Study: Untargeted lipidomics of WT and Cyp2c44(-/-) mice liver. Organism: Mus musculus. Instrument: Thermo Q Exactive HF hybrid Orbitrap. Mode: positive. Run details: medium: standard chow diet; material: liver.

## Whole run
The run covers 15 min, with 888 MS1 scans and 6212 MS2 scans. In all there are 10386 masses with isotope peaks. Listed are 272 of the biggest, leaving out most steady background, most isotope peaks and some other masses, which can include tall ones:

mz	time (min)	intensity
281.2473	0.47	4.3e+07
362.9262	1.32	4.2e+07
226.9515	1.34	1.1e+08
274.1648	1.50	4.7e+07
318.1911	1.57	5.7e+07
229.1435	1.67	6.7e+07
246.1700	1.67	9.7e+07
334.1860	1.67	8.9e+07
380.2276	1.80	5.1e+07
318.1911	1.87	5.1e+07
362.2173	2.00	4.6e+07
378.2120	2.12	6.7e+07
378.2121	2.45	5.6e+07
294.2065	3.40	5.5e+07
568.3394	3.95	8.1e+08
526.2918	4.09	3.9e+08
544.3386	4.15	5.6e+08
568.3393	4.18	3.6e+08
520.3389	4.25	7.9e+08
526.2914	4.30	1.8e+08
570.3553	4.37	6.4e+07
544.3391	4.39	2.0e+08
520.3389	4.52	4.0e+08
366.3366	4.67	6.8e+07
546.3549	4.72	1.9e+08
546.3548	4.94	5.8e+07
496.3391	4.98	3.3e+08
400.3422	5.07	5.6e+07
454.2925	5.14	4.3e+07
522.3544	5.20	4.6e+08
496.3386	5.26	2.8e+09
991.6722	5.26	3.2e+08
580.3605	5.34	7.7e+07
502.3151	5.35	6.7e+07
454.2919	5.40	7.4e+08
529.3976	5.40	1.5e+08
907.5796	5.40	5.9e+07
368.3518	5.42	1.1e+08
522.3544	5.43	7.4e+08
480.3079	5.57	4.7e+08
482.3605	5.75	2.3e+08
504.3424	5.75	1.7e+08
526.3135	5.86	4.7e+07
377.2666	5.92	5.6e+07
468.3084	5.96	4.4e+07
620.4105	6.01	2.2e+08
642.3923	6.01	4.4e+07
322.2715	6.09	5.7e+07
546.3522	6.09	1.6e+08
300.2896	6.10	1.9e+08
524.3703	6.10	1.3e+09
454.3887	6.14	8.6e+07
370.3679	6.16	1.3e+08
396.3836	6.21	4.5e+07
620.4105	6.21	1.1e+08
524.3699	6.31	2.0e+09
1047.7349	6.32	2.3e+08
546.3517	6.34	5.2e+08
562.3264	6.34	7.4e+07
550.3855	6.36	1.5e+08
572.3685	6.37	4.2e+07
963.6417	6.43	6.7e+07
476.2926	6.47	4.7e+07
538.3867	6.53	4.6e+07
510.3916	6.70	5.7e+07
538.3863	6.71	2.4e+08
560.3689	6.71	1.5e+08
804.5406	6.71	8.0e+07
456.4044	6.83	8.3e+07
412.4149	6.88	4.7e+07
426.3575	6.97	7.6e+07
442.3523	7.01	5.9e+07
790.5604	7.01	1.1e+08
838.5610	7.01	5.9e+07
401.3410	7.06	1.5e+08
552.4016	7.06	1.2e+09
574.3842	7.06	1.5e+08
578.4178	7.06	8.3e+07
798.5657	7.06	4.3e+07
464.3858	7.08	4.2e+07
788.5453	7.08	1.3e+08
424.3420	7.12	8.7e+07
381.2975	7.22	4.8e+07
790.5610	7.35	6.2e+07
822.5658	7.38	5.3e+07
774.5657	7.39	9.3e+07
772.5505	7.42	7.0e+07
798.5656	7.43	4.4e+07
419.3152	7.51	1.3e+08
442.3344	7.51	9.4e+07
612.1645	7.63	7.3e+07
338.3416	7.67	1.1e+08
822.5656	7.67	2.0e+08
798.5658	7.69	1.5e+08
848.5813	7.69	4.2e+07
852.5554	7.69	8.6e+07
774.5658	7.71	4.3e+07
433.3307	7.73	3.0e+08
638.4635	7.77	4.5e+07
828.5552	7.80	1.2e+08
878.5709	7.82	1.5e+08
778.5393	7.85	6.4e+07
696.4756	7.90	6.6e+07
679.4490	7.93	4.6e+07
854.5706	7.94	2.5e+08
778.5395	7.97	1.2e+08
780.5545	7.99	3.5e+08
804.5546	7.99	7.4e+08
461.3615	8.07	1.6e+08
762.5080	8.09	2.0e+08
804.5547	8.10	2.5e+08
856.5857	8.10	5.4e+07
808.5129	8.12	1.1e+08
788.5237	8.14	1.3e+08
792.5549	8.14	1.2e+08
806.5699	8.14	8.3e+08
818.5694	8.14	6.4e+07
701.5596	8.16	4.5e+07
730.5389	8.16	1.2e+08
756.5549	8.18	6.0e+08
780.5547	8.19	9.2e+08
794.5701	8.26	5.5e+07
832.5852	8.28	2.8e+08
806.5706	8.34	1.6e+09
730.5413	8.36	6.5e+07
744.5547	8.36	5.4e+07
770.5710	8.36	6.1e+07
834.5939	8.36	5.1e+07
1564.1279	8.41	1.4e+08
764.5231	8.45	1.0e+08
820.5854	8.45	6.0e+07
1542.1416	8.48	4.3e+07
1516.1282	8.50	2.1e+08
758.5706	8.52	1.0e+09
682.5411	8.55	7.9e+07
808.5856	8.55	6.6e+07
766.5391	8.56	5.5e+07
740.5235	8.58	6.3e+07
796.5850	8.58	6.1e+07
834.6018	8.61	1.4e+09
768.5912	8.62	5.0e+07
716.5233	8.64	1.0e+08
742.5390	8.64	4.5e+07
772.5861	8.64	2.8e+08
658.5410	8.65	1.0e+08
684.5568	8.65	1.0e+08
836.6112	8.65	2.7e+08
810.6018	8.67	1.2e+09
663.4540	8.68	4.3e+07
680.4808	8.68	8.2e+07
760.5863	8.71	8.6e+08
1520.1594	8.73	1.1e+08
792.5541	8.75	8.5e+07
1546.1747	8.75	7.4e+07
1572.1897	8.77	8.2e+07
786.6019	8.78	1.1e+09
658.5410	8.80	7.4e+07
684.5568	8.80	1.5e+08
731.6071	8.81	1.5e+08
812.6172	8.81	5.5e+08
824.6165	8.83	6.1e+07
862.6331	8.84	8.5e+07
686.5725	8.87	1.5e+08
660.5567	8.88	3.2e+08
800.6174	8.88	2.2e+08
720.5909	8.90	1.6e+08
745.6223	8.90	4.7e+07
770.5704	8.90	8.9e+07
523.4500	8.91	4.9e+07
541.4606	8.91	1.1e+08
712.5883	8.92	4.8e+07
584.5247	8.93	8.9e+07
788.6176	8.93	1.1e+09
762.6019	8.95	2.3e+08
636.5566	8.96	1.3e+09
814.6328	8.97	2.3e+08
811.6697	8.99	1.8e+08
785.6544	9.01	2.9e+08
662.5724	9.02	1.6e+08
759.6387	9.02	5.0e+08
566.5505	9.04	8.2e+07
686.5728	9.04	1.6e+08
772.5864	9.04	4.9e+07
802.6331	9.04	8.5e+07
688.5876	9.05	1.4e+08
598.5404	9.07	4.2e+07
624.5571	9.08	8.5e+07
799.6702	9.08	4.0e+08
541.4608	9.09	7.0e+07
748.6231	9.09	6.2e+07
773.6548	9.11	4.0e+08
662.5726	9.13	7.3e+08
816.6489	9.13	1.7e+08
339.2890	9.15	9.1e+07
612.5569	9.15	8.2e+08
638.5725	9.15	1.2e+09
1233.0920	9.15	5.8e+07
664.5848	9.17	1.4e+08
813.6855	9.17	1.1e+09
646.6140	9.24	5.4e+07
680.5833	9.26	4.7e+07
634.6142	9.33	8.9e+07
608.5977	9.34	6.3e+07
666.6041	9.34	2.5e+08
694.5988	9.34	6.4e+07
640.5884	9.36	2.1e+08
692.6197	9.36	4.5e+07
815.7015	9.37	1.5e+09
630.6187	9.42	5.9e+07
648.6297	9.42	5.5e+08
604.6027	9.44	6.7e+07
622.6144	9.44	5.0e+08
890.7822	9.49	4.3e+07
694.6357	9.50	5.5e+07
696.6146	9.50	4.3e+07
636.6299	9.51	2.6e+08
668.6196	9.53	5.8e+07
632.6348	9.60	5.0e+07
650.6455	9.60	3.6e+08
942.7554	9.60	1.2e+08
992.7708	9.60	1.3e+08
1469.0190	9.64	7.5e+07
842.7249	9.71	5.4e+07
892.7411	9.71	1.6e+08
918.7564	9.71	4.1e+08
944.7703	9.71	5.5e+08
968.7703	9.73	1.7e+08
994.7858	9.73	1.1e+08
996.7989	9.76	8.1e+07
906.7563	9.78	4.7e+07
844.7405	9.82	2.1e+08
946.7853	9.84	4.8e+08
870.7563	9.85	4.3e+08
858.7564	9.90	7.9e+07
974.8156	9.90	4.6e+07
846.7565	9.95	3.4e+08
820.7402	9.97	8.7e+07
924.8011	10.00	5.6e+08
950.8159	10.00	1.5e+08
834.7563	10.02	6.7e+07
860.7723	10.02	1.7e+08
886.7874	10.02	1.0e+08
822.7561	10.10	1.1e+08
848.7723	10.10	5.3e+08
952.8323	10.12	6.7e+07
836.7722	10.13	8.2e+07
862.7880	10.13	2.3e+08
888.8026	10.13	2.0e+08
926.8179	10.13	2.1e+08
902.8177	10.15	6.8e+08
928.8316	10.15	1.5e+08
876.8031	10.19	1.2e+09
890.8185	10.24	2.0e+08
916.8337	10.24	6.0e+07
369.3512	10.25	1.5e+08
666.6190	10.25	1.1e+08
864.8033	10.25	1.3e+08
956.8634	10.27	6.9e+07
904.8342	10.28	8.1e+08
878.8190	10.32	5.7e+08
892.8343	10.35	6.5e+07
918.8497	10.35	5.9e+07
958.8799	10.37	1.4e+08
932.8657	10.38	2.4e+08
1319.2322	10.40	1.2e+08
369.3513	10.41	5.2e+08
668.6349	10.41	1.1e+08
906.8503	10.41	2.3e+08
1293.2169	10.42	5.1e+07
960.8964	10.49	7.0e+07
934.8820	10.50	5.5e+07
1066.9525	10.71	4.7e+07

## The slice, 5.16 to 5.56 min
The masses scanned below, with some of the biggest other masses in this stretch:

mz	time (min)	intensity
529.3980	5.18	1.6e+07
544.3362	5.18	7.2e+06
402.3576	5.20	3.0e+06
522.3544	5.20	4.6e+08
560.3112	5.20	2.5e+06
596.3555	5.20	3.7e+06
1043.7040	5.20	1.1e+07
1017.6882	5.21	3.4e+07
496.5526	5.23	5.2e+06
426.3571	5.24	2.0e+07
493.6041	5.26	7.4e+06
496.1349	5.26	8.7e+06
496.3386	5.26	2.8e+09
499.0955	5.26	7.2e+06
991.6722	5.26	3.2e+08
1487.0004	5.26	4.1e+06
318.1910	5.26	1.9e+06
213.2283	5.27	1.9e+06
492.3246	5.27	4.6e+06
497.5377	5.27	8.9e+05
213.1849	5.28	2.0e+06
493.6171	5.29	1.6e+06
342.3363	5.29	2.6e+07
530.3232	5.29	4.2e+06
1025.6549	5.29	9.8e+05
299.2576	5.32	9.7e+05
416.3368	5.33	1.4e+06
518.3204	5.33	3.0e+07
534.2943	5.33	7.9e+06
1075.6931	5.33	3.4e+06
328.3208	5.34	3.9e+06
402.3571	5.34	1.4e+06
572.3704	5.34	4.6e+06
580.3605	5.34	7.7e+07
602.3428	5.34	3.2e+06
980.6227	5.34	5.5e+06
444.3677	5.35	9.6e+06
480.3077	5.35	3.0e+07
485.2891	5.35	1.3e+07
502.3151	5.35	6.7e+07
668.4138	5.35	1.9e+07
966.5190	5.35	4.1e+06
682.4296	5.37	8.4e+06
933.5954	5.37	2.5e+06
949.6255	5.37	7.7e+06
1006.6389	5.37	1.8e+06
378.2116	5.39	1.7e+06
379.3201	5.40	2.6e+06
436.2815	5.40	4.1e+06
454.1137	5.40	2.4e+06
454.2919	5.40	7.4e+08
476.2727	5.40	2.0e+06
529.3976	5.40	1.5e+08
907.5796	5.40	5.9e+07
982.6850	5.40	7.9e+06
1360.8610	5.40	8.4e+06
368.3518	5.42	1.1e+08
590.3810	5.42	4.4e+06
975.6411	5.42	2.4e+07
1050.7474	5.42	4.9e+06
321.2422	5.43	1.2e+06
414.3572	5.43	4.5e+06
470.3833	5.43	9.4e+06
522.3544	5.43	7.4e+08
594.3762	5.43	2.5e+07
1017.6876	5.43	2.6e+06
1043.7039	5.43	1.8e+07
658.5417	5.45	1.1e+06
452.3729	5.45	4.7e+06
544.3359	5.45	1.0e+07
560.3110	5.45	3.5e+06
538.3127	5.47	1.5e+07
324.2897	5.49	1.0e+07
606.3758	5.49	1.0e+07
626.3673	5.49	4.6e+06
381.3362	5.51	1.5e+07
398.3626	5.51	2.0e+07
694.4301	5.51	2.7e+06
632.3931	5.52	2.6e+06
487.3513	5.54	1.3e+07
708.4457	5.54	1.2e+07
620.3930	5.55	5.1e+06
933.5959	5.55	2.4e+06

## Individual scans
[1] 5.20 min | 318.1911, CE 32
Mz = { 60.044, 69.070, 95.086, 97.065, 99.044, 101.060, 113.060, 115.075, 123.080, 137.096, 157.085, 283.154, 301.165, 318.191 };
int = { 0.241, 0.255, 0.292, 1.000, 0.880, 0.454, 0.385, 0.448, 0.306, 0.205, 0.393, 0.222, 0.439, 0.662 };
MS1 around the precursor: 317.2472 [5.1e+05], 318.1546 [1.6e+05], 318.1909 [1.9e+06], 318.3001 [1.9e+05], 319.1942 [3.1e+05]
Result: Ion formula C15H28NO6+; adduct and structure open. (p = 0.98).
Fragment ions: 318.191 = precursor | 301.165 = C15H25O6+ loss of NH3 | 283.154 = C15H23O5+ loss of H2O + NH3 | 157.085 = C8H13O3+ | 137.096 = C9H13O+ | 115.075 = C6H11O2+ | 113.060 = C6H9O2+ | 101.060 = C5H9O2+ | 99.044 = C5H7O2+ | 97.065 = C6H9O+ | 95.086 = C7H11+ | 69.070 = C5H9+

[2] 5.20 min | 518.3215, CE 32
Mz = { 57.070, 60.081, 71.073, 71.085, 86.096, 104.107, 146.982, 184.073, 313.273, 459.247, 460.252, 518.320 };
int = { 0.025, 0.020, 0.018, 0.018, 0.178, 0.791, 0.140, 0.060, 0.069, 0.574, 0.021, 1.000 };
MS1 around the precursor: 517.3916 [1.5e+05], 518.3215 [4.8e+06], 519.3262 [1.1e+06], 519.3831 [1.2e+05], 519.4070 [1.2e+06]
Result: [M+Na]+ of LPC 16:0, C24H50NO7P; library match, given at the level the spectrum supports. Branching and the place of the chain on the backbone are not determined. Class: lysophosphatidylcholine.
Fragment ions: 518.320 = precursor | 459.247 = C21H41NaO7P+ loss of C3H9N | 313.273 = C19H37O3+ | 146.982 = C2H5NaO4P+ | 104.107 = C5H14NO+ | 86.096 = C5H12N+

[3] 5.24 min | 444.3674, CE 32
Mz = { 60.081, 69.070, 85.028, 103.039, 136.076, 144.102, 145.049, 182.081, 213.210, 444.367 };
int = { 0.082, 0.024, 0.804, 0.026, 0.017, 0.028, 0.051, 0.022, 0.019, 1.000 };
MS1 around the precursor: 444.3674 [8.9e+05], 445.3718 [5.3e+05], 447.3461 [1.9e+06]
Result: Lipid: CAR 18:0;O (C25H49NO5, [M+H]+). Only the carbons, unsaturation and extra oxygens of the chain are known.
Fragment ions: 444.367 = precursor | 145.049 = C6H9O4+ | 85.028 = C4H5O2+ | 60.081 = C3H10N+

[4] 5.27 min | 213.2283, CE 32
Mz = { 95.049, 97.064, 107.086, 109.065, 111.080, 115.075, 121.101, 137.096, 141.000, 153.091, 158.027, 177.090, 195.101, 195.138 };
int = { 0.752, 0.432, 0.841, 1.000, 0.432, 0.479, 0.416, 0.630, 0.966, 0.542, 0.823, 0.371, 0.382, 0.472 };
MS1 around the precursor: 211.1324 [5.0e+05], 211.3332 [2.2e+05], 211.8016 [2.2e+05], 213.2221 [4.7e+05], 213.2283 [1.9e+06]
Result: Unassigned.

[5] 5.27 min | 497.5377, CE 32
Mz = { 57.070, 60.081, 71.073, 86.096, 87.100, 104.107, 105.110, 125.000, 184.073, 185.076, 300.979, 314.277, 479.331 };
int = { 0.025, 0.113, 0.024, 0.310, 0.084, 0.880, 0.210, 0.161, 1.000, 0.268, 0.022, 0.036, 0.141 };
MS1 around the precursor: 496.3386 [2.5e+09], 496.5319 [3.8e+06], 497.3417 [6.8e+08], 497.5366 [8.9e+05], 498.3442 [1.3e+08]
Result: Fragments with one fitting formula: 104.107 C5H14NO+, 86.096 C5H12N+, 60.081 C3H10N+. Possible markers: 104.107 (choline). The spectrum may be mixed.

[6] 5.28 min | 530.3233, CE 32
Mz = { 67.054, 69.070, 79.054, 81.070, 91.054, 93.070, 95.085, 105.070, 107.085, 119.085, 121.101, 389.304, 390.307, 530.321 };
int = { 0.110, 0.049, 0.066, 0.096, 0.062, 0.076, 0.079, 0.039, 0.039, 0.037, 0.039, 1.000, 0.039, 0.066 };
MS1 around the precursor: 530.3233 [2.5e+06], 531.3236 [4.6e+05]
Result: [M+H]+ of LPE 22:4, C27H48NO7P (rule-based lipid annotation).
Fragment ions: 530.321 = precursor | 389.304 = C25H41O3+ | 95.085 = C7H11+ | 93.070 = C7H9+ | 91.054 = C7H7+ | 81.070 = C6H9+ | 79.054 = C6H7+ | 69.070 = C5H9+ | 67.054 = C5H7+

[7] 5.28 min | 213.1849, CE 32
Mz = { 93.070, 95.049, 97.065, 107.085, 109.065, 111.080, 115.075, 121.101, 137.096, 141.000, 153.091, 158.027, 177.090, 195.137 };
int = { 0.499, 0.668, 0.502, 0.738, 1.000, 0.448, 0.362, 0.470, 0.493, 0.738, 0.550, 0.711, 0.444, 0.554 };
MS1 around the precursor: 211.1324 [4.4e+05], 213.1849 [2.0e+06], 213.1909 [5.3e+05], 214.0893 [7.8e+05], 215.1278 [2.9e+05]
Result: C13H25O2+; most likely C13H24O2 as [M+H]+. No structure assigned. (p = 0.94).
Fragment ions: 115.075 = C6H11O2+ loss of C7H14 | 111.080 = C7H11O+ | 109.065 = C7H9O+ | 107.085 = C8H11+ | 97.065 = C6H9O+ | 95.049 = C6H7O+ | 93.070 = C7H9+

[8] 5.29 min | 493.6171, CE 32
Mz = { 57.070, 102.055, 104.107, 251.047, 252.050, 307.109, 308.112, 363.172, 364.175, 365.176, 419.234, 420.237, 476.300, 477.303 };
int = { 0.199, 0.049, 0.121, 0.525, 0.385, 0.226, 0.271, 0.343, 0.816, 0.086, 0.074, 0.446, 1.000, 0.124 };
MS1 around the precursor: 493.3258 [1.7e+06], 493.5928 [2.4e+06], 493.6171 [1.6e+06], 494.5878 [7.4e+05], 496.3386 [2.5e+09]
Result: Fragments with one fitting formula: 104.107 C5H14NO+, 57.070 C4H9+. The spectrum may be mixed.

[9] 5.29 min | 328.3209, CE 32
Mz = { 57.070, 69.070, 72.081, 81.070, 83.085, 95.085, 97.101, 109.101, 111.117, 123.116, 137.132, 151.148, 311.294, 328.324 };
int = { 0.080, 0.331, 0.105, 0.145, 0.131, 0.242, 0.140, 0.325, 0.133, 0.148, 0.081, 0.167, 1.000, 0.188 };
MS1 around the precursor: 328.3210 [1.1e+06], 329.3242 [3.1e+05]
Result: Ion formula C20H42NO2+; adduct and structure open. (p = 1.00).
Fragment ions: 328.324 = precursor | 311.294 = C20H39O2+ loss of NH3 | 151.148 = C11H19+ | 137.132 = C10H17+ | 111.117 = C8H15+ | 109.101 = C8H13+ | 97.101 = C7H13+ | 95.085 = C7H11+ | 83.085 = C6H11+ | 81.070 = C6H9+ | 69.070 = C5H9+ | 57.070 = C4H9+

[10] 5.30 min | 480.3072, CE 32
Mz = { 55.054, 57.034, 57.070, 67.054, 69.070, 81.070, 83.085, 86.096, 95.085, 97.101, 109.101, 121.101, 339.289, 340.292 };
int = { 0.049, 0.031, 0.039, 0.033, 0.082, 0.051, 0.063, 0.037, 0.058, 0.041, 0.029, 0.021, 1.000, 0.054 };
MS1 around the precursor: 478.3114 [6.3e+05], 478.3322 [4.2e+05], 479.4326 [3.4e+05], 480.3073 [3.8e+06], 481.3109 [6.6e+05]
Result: lysophosphatidylethanolamine; LPE 18:1; C23H46NO7P; [M+H]+.
Fragment ions: 339.289 = C21H39O3+ | 97.101 = C7H13+ | 95.085 = C7H11+ | 83.085 = C6H11+ | 81.070 = C6H9+ | 69.070 = C5H9+ | 55.054 = C4H7+

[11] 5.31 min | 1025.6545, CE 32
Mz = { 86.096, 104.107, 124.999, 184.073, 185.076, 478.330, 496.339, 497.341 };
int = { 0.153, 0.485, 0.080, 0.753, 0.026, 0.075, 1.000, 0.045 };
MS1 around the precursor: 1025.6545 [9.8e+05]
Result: Fragments with one fitting formula: 104.107 C5H14NO+, 86.096 C5H12N+. Possible markers: 104.107 (choline).

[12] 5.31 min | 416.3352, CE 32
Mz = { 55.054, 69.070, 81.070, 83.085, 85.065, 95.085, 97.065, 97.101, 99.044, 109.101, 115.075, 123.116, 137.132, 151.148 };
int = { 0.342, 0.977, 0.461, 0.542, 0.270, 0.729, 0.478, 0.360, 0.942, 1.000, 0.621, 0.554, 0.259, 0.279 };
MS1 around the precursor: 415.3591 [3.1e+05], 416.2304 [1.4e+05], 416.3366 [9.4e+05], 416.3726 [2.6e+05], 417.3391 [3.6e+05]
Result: C23H46NO5+; most likely C23H42O5 as [M+NH4]+. No structure assigned. (p = 0.96).
Fragment ions: 151.148 = C11H19+ | 137.132 = C10H17+ | 115.075 = C6H11O2+ | 109.101 = C8H13+ | 99.044 = C5H7O2+ | 97.101 = C7H13+ | 97.065 = C6H9O+ | 95.085 = C7H11+ | 85.065 = C5H9O+ | 83.085 = C6H11+ | 81.070 = C6H9+ | 69.070 = C5H9+ | 55.054 = C4H7+

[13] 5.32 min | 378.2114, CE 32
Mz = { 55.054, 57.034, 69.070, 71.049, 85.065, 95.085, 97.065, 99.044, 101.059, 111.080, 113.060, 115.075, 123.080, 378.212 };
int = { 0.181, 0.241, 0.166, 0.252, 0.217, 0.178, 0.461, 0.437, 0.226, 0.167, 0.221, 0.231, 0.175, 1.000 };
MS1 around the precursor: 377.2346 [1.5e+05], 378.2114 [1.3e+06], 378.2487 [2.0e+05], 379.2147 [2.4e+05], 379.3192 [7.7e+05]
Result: Ion formula C17H32NO8+; adduct and structure open. (p = 0.91).
Possible structures for C17H28O8 [M+NH4]+ (probability): C(OCC(COCC1CO1)(COCC1CO1)COCC1CO1)C1CO1 0.12 | other 0.88
Fragment ions: 378.212 = precursor | 115.075 = C6H11O2+ | 113.060 = C6H9O2+ | 111.080 = C7H11O+ | 101.059 = C5H9O2+ | 99.044 = C5H7O2+ | 97.065 = C6H9O+ | 95.085 = C7H11+ | 85.065 = C5H9O+ | 71.049 = C4H7O+ | 69.070 = C5H9+ | 57.034 = C3H5O+ | 55.054 = C4H7+

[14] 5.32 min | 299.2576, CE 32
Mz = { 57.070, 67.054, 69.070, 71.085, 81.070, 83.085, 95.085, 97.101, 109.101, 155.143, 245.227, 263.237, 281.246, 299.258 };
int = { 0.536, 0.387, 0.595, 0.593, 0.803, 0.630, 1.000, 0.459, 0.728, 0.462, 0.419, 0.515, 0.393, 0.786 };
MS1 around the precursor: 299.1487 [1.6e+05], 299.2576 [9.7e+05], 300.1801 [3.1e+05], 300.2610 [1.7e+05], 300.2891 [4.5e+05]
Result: Ion formula C18H35O3+; adduct and structure open. (p = 1.00). Likely class: Fatty Acyls.
Fragment ions: 299.258 = precursor | 281.246 = C18H33O2+ loss of H2O | 263.237 = C18H31O+ loss of 2 H2O | 245.227 = C18H29+ loss of 3 H2O | 155.143 = C10H19O+ | 109.101 = C8H13+ | 97.101 = C7H13+ | 95.085 = C7H11+ | 83.085 = C6H11+ | 81.070 = C6H9+ | 71.085 = C5H11+ | 69.070 = C5H9+ | 67.054 = C5H7+ | 57.070 = C4H9+

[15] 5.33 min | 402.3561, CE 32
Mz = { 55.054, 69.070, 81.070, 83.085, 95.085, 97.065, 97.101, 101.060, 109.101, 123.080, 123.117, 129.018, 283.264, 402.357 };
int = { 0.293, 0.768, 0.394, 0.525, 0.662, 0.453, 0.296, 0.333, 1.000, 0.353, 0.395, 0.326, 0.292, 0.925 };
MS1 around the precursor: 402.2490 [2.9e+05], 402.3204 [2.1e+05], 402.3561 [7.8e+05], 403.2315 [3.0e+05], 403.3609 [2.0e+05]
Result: Ion formula C23H48NO4+; adduct and structure open. This ion alone may not settle the call. (p = 0.90).
Fragment ions: 402.357 = precursor | 283.264 = C18H35O2+ | 109.101 = C8H13+ | 101.060 = C5H9O2+ | 97.101 = C7H13+ | 97.065 = C6H9O+ | 95.085 = C7H11+ | 83.085 = C6H11+ | 81.070 = C6H9+ | 69.070 = C5H9+ | 55.054 = C4H7+

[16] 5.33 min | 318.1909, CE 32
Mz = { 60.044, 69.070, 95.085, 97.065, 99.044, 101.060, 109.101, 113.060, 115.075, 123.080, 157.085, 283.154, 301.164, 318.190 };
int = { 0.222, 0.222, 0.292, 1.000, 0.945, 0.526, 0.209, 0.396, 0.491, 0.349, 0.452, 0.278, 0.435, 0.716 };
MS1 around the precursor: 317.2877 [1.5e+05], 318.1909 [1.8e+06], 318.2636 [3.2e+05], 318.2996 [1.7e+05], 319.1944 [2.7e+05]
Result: Ion formula C15H28NO6+; adduct and structure open. (p = 0.96).
Fragment ions: 318.190 = precursor | 301.164 = C15H25O6+ loss of NH3 | 283.154 = C15H23O5+ loss of H2O + NH3 | 157.085 = C8H13O3+ | 115.075 = C6H11O2+ | 113.060 = C6H9O2+ | 109.101 = C8H13+ | 101.060 = C5H9O2+ | 99.044 = C5H7O2+ | 97.065 = C6H9O+ | 95.085 = C7H11+ | 69.070 = C5H9+

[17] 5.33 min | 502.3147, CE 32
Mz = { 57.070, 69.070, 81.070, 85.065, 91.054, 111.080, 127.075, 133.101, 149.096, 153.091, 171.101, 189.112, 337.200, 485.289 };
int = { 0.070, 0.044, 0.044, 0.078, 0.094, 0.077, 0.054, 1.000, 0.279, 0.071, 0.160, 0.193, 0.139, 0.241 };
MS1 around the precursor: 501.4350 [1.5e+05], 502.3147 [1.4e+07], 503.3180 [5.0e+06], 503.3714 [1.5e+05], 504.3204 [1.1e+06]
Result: Level 3: C29H40O6 | [M+NH4]+ | CCCc1ccc(C2OC(C(O)CO)C3OC(c4ccc(CCC)cc4)OC(CCC)C3O2)cc1 or isomer. Compound class: Benzenoids > Benzene and substituted derivatives.
Fragment ions: 485.289 = C29H41O6+ loss of NH3 | 189.112 = C9H17O4+ | 171.101 = C9H15O3+ | 153.091 = C9H13O2+ | 149.096 = C10H13O+ | 133.101 = C10H13+ | 91.054 = C7H7+ | 85.065 = C5H9O+

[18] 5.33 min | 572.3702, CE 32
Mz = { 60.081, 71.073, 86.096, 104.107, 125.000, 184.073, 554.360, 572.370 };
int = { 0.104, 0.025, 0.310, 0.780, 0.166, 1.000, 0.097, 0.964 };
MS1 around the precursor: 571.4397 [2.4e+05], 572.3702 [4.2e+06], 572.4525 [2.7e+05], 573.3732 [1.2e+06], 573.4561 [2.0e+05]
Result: LPC 22:4, C30H54NO7P, [M+H]+; lysophosphatidylcholine by its class-specific fragments. The chain is known only by its carbons and double bonds.
Fragment ions: 572.370 = precursor | 554.360 = C30H53NO6P+ loss of H2O | 184.073 = C5H15NO4P+ | 125.000 = C2H6O4P+ | 104.107 = C5H14NO+ | 86.096 = C5H12N+ | 60.081 = C3H10N+

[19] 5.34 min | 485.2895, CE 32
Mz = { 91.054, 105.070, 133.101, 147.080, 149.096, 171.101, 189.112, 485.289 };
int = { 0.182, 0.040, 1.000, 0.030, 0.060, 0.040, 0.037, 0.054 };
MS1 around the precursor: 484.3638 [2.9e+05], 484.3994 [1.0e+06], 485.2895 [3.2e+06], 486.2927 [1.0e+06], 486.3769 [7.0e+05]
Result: Appears at about the same time as scan 17, and the two masses fit one molecule, C29H40O6, as [M+NH4]+ there and [M+H]+ here. C29H40O6, [M+H]+: C(C)Cc1ccc(C2OC(CCC)C3OC(c4ccc(CCC)cc4)OC(C(O)CO)C3O2)cc1 or an isomer (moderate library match). (Benzenoids > Benzene and substituted derivatives).
Fragment ions: 485.289 = precursor | 149.096 = C10H13O+ | 147.080 = C10H11O+ | 133.101 = C10H13+ | 105.070 = C8H9+ | 91.054 = C7H7+

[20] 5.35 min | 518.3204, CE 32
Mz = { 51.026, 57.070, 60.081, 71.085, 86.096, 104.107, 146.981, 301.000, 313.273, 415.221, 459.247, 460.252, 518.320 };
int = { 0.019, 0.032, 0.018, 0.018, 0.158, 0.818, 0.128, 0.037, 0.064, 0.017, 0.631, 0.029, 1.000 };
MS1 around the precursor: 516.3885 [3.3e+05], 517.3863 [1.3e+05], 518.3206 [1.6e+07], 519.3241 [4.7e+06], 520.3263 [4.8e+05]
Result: C24H50NO7P, seen as [M+Na]+: LPC 16:0. (lysophosphatidylcholine).
Fragment ions: 518.320 = precursor | 459.247 = C21H41NaO7P+ loss of C3H9N | 415.221 = C19H37NaO6P+ | 313.273 = C19H37O3+ | 146.981 = C2H5NaO4P+ | 104.107 = C5H14NO+ | 86.096 = C5H12N+

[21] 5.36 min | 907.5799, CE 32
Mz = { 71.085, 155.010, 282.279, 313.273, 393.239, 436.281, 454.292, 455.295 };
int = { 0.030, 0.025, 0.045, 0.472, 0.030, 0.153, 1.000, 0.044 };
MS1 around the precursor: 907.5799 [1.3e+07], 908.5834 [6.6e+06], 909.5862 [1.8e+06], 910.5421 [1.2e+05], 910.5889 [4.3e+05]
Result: Ion formula C42H89N2O14P2+; adduct and structure open. (p = 0.99). Likely class: Glycerophospholipids.
Fragment ions: 313.273 = C19H37O3+ | 282.279 = C18H36NO+

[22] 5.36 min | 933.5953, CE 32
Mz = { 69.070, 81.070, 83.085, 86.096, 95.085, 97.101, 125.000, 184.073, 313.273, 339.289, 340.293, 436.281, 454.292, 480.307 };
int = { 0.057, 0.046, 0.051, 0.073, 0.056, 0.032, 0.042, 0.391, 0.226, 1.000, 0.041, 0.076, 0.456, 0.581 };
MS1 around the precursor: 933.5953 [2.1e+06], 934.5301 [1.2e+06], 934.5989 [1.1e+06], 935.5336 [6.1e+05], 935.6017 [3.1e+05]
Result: Fragments with one fitting formula: 95.085 C7H11+, 86.096 C5H12N+, 83.085 C6H11+, 69.070 C5H9+.

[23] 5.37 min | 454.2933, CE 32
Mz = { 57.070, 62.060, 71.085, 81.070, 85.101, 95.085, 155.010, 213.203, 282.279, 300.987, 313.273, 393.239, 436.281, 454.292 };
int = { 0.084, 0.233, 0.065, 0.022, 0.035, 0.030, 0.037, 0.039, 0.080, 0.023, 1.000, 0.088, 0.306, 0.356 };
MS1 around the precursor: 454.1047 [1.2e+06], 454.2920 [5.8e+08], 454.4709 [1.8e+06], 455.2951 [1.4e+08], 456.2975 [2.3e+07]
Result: Lipid: LPE 16:0 (C21H44NO7P, [M+H]+).
Fragment ions: 454.292 = precursor | 436.281 = C21H43NO6P+ loss of H2O | 393.239 = C19H38O6P+ loss of C2H7NO | 313.273 = C19H37O3+ | 282.279 = C18H36NO+ | 71.085 = C5H11+ | 62.060 = C2H8NO+ | 57.070 = C4H9+

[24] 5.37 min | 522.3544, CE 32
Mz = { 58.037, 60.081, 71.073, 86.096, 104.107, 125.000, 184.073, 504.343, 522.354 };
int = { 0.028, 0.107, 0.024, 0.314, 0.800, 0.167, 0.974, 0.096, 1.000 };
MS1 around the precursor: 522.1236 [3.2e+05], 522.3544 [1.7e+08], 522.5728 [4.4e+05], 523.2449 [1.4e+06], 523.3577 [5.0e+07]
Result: [M+H]+ of LPC 18:1, C26H52NO7P (rule-based lipid annotation).
Fragment ions: 522.354 = precursor | 504.343 = C26H51NO6P+ loss of H2O | 184.073 = C5H15NO4P+ | 125.000 = C2H6O4P+ | 104.107 = C5H14NO+ | 86.096 = C5H12N+ | 60.081 = C3H10N+

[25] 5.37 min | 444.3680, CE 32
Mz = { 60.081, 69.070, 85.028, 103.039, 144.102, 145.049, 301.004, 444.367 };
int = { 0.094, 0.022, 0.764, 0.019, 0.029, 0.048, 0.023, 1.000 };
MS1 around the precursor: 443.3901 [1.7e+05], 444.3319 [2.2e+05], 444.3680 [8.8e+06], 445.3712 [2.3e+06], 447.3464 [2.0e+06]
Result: Fragments are those of a acylcarnitine. Mass fits CAR 18:0;O, C25H49NO5, as [M+H]+.
Fragment ions: 444.367 = precursor | 145.049 = C6H9O4+ | 85.028 = C4H5O2+ | 60.081 = C3H10N+

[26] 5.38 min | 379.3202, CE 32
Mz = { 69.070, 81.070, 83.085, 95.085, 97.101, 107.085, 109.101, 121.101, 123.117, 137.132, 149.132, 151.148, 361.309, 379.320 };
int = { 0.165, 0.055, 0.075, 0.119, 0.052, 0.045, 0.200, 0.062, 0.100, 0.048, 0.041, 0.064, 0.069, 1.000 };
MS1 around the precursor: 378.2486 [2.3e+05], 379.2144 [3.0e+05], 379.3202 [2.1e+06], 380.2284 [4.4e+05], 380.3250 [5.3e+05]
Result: Ion formula probably C24H43O3+. (p = 0.76).
Fragment ions: 379.320 = precursor | 361.309 = C24H41O2+ loss of H2O | 151.148 = C11H19+ | 149.132 = C11H17+ | 137.132 = C10H17+ | 109.101 = C8H13+ | 107.085 = C8H11+ | 97.101 = C7H13+ | 95.085 = C7H11+ | 83.085 = C6H11+ | 81.070 = C6H9+ | 69.070 = C5H9+

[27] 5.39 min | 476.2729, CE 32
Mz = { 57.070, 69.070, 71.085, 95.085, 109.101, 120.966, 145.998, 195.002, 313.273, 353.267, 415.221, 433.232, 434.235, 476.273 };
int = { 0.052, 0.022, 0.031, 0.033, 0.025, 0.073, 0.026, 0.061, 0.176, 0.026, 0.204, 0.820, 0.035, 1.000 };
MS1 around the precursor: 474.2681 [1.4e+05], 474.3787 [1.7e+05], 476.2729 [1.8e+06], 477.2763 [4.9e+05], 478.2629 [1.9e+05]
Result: Elutes with scan 23, and the two masses fit one molecule, C21H44NO7P, as [M+H]+ there and [M+Na]+ here. Lipid LPE 16:0 (C21H44NO7P, [M+Na]+), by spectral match. Class: lysophosphatidylethanolamine.
Fragment ions: 476.273 = precursor | 433.232 = C19H39NaO7P+ loss of C2H5N | 415.221 = C19H37NaO6P+ loss of C2H7NO | 353.267 = C19H38NaO4+ | 313.273 = C19H37O3+ | 195.002 = C3H9NaO6P+ | 145.998 = C2H6NNaO3P+ | 109.101 = C8H13+ | 95.085 = C7H11+ | 71.085 = C5H11+ | 69.070 = C5H9+ | 57.070 = C4H9+

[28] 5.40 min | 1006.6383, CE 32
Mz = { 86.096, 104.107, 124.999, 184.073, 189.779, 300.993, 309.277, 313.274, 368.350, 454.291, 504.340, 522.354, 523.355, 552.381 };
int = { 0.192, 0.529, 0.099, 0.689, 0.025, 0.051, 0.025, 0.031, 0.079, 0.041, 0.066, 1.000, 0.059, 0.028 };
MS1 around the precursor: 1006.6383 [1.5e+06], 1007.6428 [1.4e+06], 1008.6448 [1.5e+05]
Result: Fragments with one fitting formula: 104.107 C5H14NO+, 86.096 C5H12N+. Possible markers: 104.107 (choline).

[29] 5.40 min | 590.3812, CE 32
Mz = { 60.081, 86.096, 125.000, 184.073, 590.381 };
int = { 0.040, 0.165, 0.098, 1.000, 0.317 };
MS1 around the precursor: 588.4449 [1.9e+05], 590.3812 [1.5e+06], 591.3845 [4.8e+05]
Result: [M+H]+ of PC 22:2, C30H56NO8P. (p = 0.96).
Fragment ions: 590.381 = precursor | 184.073 = C5H15NO4P+ | 125.000 = C2H6O4P+ | 86.096 = C5H12N+ | 60.081 = C3H10N+

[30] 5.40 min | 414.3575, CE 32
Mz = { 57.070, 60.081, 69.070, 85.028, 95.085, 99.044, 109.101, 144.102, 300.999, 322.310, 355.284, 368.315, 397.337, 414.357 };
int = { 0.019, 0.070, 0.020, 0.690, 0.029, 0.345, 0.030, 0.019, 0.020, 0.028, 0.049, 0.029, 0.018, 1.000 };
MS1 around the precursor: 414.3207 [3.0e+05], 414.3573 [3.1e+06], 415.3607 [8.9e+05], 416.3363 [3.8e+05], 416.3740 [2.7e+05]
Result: Lipid: CAR 17:0 (C24H47NO4, [M+H]+).
Fragment ions: 414.357 = precursor | 368.315 = C22H42NO3+ loss of C2H6O | 355.284 = C21H39O4+ loss of C3H9N | 322.310 = C21H40NO+ loss of C3H8O3 | 109.101 = C8H13+ | 99.044 = C5H7O2+ | 95.085 = C7H11+ | 85.028 = C4H5O2+ | 60.081 = C3H10N+

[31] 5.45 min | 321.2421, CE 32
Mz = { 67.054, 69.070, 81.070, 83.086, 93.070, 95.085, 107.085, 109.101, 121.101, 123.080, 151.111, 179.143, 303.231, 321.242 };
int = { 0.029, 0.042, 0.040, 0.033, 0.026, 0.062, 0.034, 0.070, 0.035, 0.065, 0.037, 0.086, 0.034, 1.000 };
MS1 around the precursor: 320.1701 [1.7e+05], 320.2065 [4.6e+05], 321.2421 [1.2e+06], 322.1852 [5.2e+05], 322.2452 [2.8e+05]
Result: Tentatively the lipid FA 20:4;O (C20H32O3, [M+H]+). (p = 0.50).
Fragment ions: 321.242 = precursor | 303.231 = C20H31O2+ loss of H2O | 179.143 = C12H19O+ | 151.111 = C10H15O+ | 109.101 = C8H13+ | 107.085 = C8H11+ | 95.085 = C7H11+ | 93.070 = C7H9+ | 83.086 = C6H11+ | 81.070 = C6H9+ | 69.070 = C5H9+ | 67.054 = C5H7+

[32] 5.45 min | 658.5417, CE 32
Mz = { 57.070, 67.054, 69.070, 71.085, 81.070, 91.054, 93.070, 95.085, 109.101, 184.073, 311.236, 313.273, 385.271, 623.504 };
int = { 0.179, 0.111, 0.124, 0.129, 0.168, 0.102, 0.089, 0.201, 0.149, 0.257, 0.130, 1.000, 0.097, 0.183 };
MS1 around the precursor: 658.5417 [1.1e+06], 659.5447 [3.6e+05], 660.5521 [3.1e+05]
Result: The fragments point to diacylglycerol: DG 16:0_22:6, C41H68O5, [M+NH4]+.
Fragment ions: 623.504 = C41H67O4+ loss of H2O + NH3 | 385.271 = C25H37O3+ | 313.273 = C19H37O3+ | 311.236 = C22H31O+ | 109.101 = C8H13+ | 95.085 = C7H11+ | 93.070 = C7H9+ | 91.054 = C7H7+ | 81.070 = C6H9+ | 71.085 = C5H11+ | 69.070 = C5H9+ | 67.054 = C5H7+ | 57.070 = C4H9+

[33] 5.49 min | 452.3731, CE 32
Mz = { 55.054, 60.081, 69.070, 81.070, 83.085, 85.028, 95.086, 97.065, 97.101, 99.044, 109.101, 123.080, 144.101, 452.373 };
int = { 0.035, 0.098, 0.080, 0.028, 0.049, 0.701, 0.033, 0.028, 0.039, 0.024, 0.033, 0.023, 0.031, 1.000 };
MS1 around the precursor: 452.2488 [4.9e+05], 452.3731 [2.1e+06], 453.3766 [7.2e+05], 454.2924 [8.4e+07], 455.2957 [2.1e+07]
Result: Ion formula C27H50NO4+; adduct and structure open. (p = 1.00). Likely class: Fatty Acyls.
Fragment ions: 452.373 = precursor | 144.101 = C7H14NO2+ | 109.101 = C8H13+ | 97.101 = C7H13+ | 97.065 = C6H9O+ | 95.086 = C7H11+ | 85.028 = C4H5O2+ | 83.085 = C6H11+ | 81.070 = C6H9+ | 69.070 = C5H9+ | 60.081 = C3H10N+ | 55.054 = C4H7+

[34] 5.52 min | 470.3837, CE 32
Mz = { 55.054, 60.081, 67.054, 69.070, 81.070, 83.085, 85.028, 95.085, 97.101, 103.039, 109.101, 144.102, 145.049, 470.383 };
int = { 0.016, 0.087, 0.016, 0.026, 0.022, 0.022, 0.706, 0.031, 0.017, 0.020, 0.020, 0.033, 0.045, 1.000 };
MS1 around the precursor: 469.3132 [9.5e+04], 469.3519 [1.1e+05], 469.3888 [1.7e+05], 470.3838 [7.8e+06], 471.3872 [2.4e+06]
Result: CAR 20:1;O, C27H51NO5, [M+H]+; acylcarnitine by its class-specific fragments.
Fragment ions: 470.383 = precursor | 145.049 = C6H9O4+ | 144.102 = C7H14NO2+ | 95.085 = C7H11+ | 85.028 = C4H5O2+ | 60.081 = C3H10N+

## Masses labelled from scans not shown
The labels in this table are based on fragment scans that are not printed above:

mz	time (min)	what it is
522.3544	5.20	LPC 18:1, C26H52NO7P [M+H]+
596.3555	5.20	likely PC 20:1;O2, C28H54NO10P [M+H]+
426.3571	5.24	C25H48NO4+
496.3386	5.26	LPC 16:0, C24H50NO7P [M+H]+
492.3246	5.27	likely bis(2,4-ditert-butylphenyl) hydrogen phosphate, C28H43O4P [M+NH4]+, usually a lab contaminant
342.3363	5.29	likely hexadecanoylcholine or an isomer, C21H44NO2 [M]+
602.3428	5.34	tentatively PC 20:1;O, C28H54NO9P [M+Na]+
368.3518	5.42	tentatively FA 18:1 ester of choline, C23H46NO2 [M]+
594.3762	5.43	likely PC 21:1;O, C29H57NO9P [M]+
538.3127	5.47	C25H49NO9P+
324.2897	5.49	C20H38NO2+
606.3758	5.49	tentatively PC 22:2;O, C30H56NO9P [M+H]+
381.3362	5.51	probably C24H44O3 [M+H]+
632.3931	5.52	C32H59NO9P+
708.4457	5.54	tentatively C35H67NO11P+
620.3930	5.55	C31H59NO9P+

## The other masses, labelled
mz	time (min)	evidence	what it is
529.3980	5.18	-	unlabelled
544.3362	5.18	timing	probably [M+Na]+ of the molecule that gives 522.3544 (LPC 18:1)
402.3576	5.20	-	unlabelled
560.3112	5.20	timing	probably [M+K]+ of the molecule that gives 522.3544 (LPC 18:1)
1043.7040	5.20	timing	probably [2M+H]+ of the molecule that gives 522.3544 (LPC 18:1)
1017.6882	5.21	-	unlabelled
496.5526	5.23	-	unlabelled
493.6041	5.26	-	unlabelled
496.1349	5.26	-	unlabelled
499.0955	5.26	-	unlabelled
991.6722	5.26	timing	probably [2M+H]+ of the molecule that gives 496.3386 (LPC 16:0)
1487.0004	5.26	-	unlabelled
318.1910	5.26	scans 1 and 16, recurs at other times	C15H28NO6+ (perhaps background, or a peak's tail)
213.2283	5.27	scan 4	unlabelled
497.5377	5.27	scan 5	unlabelled
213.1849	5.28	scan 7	probably C13H24O2 [M+H]+
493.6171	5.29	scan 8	unlabelled
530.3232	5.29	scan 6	LPE 22:4, C27H48NO7P [M+H]+
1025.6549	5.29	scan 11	unlabelled
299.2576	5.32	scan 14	C18H35O3+
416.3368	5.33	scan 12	probably C23H42O5 [M+NH4]+
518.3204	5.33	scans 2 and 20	putatively LPC 16:0, C24H50NO7P [M+Na]+
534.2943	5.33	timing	probably [M+K]+ of the molecule that gives 518.3204 (putatively LPC 16:0)
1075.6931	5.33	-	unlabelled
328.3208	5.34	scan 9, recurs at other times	C20H42NO2+ (perhaps background, or a peak's tail)
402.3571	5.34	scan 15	probably C23H48NO4+
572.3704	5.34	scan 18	LPC 22:4, C30H54NO7P [M+H]+
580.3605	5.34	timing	probably [M+H]+ of the molecule that gives 602.3428 (tentatively PC 20:1;O)
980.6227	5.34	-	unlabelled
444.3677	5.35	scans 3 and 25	CAR 18:0;O, C25H49NO5 [M+H]+
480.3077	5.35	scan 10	LPE 18:1, C23H46NO7P [M+H]+
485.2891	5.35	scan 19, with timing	probably [M+H]+ of the molecule that gives 502.3151 (C29H40O6)
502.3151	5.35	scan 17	tentatively CCCc1ccc(C2OC(C(O)CO)C3OC(c4ccc(CCC)cc4)OC(CCC)C3O2)cc1 or an isomer, C29H40O6 [M+NH4]+
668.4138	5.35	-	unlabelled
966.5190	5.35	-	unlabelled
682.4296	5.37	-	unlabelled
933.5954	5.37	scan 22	unlabelled
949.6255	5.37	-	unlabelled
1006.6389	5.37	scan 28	unlabelled
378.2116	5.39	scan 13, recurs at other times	C17H32NO8+ (perhaps background, or a peak's tail)
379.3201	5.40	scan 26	tentatively C24H43O3+
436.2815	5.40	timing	probably [M+H-H2O]+ of the molecule that gives 454.2919 (LPE 16:0)
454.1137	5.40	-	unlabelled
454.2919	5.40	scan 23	LPE 16:0, C21H44NO7P [M+H]+
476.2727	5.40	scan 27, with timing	probably [M+Na]+ of the molecule that gives 454.2919 (LPE 16:0)
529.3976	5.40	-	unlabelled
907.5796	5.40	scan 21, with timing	probably [2M+H]+ of the molecule that gives 454.2919 (LPE 16:0)
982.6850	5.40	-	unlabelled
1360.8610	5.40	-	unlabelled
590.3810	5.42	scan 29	PC 22:2, C30H56NO8P [M+H]+
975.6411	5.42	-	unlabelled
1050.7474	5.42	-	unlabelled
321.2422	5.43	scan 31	tentatively FA 20:4;O, C20H32O3 [M+H]+
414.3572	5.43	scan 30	CAR 17:0, C24H47NO4 [M+H]+
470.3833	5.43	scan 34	CAR 20:1;O, C27H51NO5 [M+H]+
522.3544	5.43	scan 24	LPC 18:1, C26H52NO7P [M+H]+
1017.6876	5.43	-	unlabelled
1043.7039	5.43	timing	probably [2M+H]+ of the molecule that gives 522.3544 (LPC 18:1)
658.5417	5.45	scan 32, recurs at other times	DG 16:0_22:6, C41H68O5 [M+NH4]+ (perhaps background, or a peak's tail)
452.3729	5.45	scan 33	C27H50NO4+
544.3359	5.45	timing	probably [M+Na]+ of the molecule that gives 522.3544 (LPC 18:1)
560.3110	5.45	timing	probably [M+K]+ of the molecule that gives 522.3544 (LPC 18:1)
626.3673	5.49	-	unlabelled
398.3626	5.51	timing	probably [M+NH4]+ of the molecule that gives 381.3362 (C24H44O3)
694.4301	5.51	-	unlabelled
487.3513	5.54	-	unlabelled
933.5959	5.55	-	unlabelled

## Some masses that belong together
- At 5.20 min, 4 masses probably come from one molecule, LPC 18:1 (C26H52NO7P): 522.3544 [M+H]+, 544.3362 [M+Na]+, 560.3112 [M+K]+ and 1043.7040 [2M+H]+.
- At 5.26 min, 2 masses probably come from one molecule, LPC 16:0 (C24H50NO7P): 496.3386 [M+H]+ and 991.6722 [2M+H]+.
- At 5.33 min, 2 masses probably come from one molecule, putatively LPC 16:0 (C24H50NO7P): 518.3204 [M+Na]+ and 534.2943 [M+K]+.
- At 5.34 min, 2 masses probably come from one molecule, tentatively PC 20:1;O (C28H54NO9P): 602.3428 [M+Na]+ and 580.3605 [M+H]+.
- At 5.35 min, 2 masses probably come from one molecule, tentatively CCCc1ccc(C2OC(C(O)CO)C3OC(c4ccc(CCC)cc4)OC(CCC)C3O2)cc1 or an isomer (C29H40O6): 502.3151 [M+NH4]+ and 485.2891 [M+H]+.
- At 5.40 min, 4 masses probably come from one molecule, LPE 16:0 (C21H44NO7P): 454.2919 [M+H]+, 476.2727 [M+Na]+, 436.2815 [M+H-H2O]+ and 907.5796 [2M+H]+.
- At 5.43 min, 4 masses probably come from one molecule, LPC 18:1 (C26H52NO7P): 522.3544 [M+H]+, 544.3359 [M+Na]+, 560.3110 [M+K]+ and 1043.7039 [2M+H]+.
- At 5.51 min, 2 masses probably come from one molecule, C24H44O3: 381.3362 [M+H]+ and 398.3626 [M+NH4]+.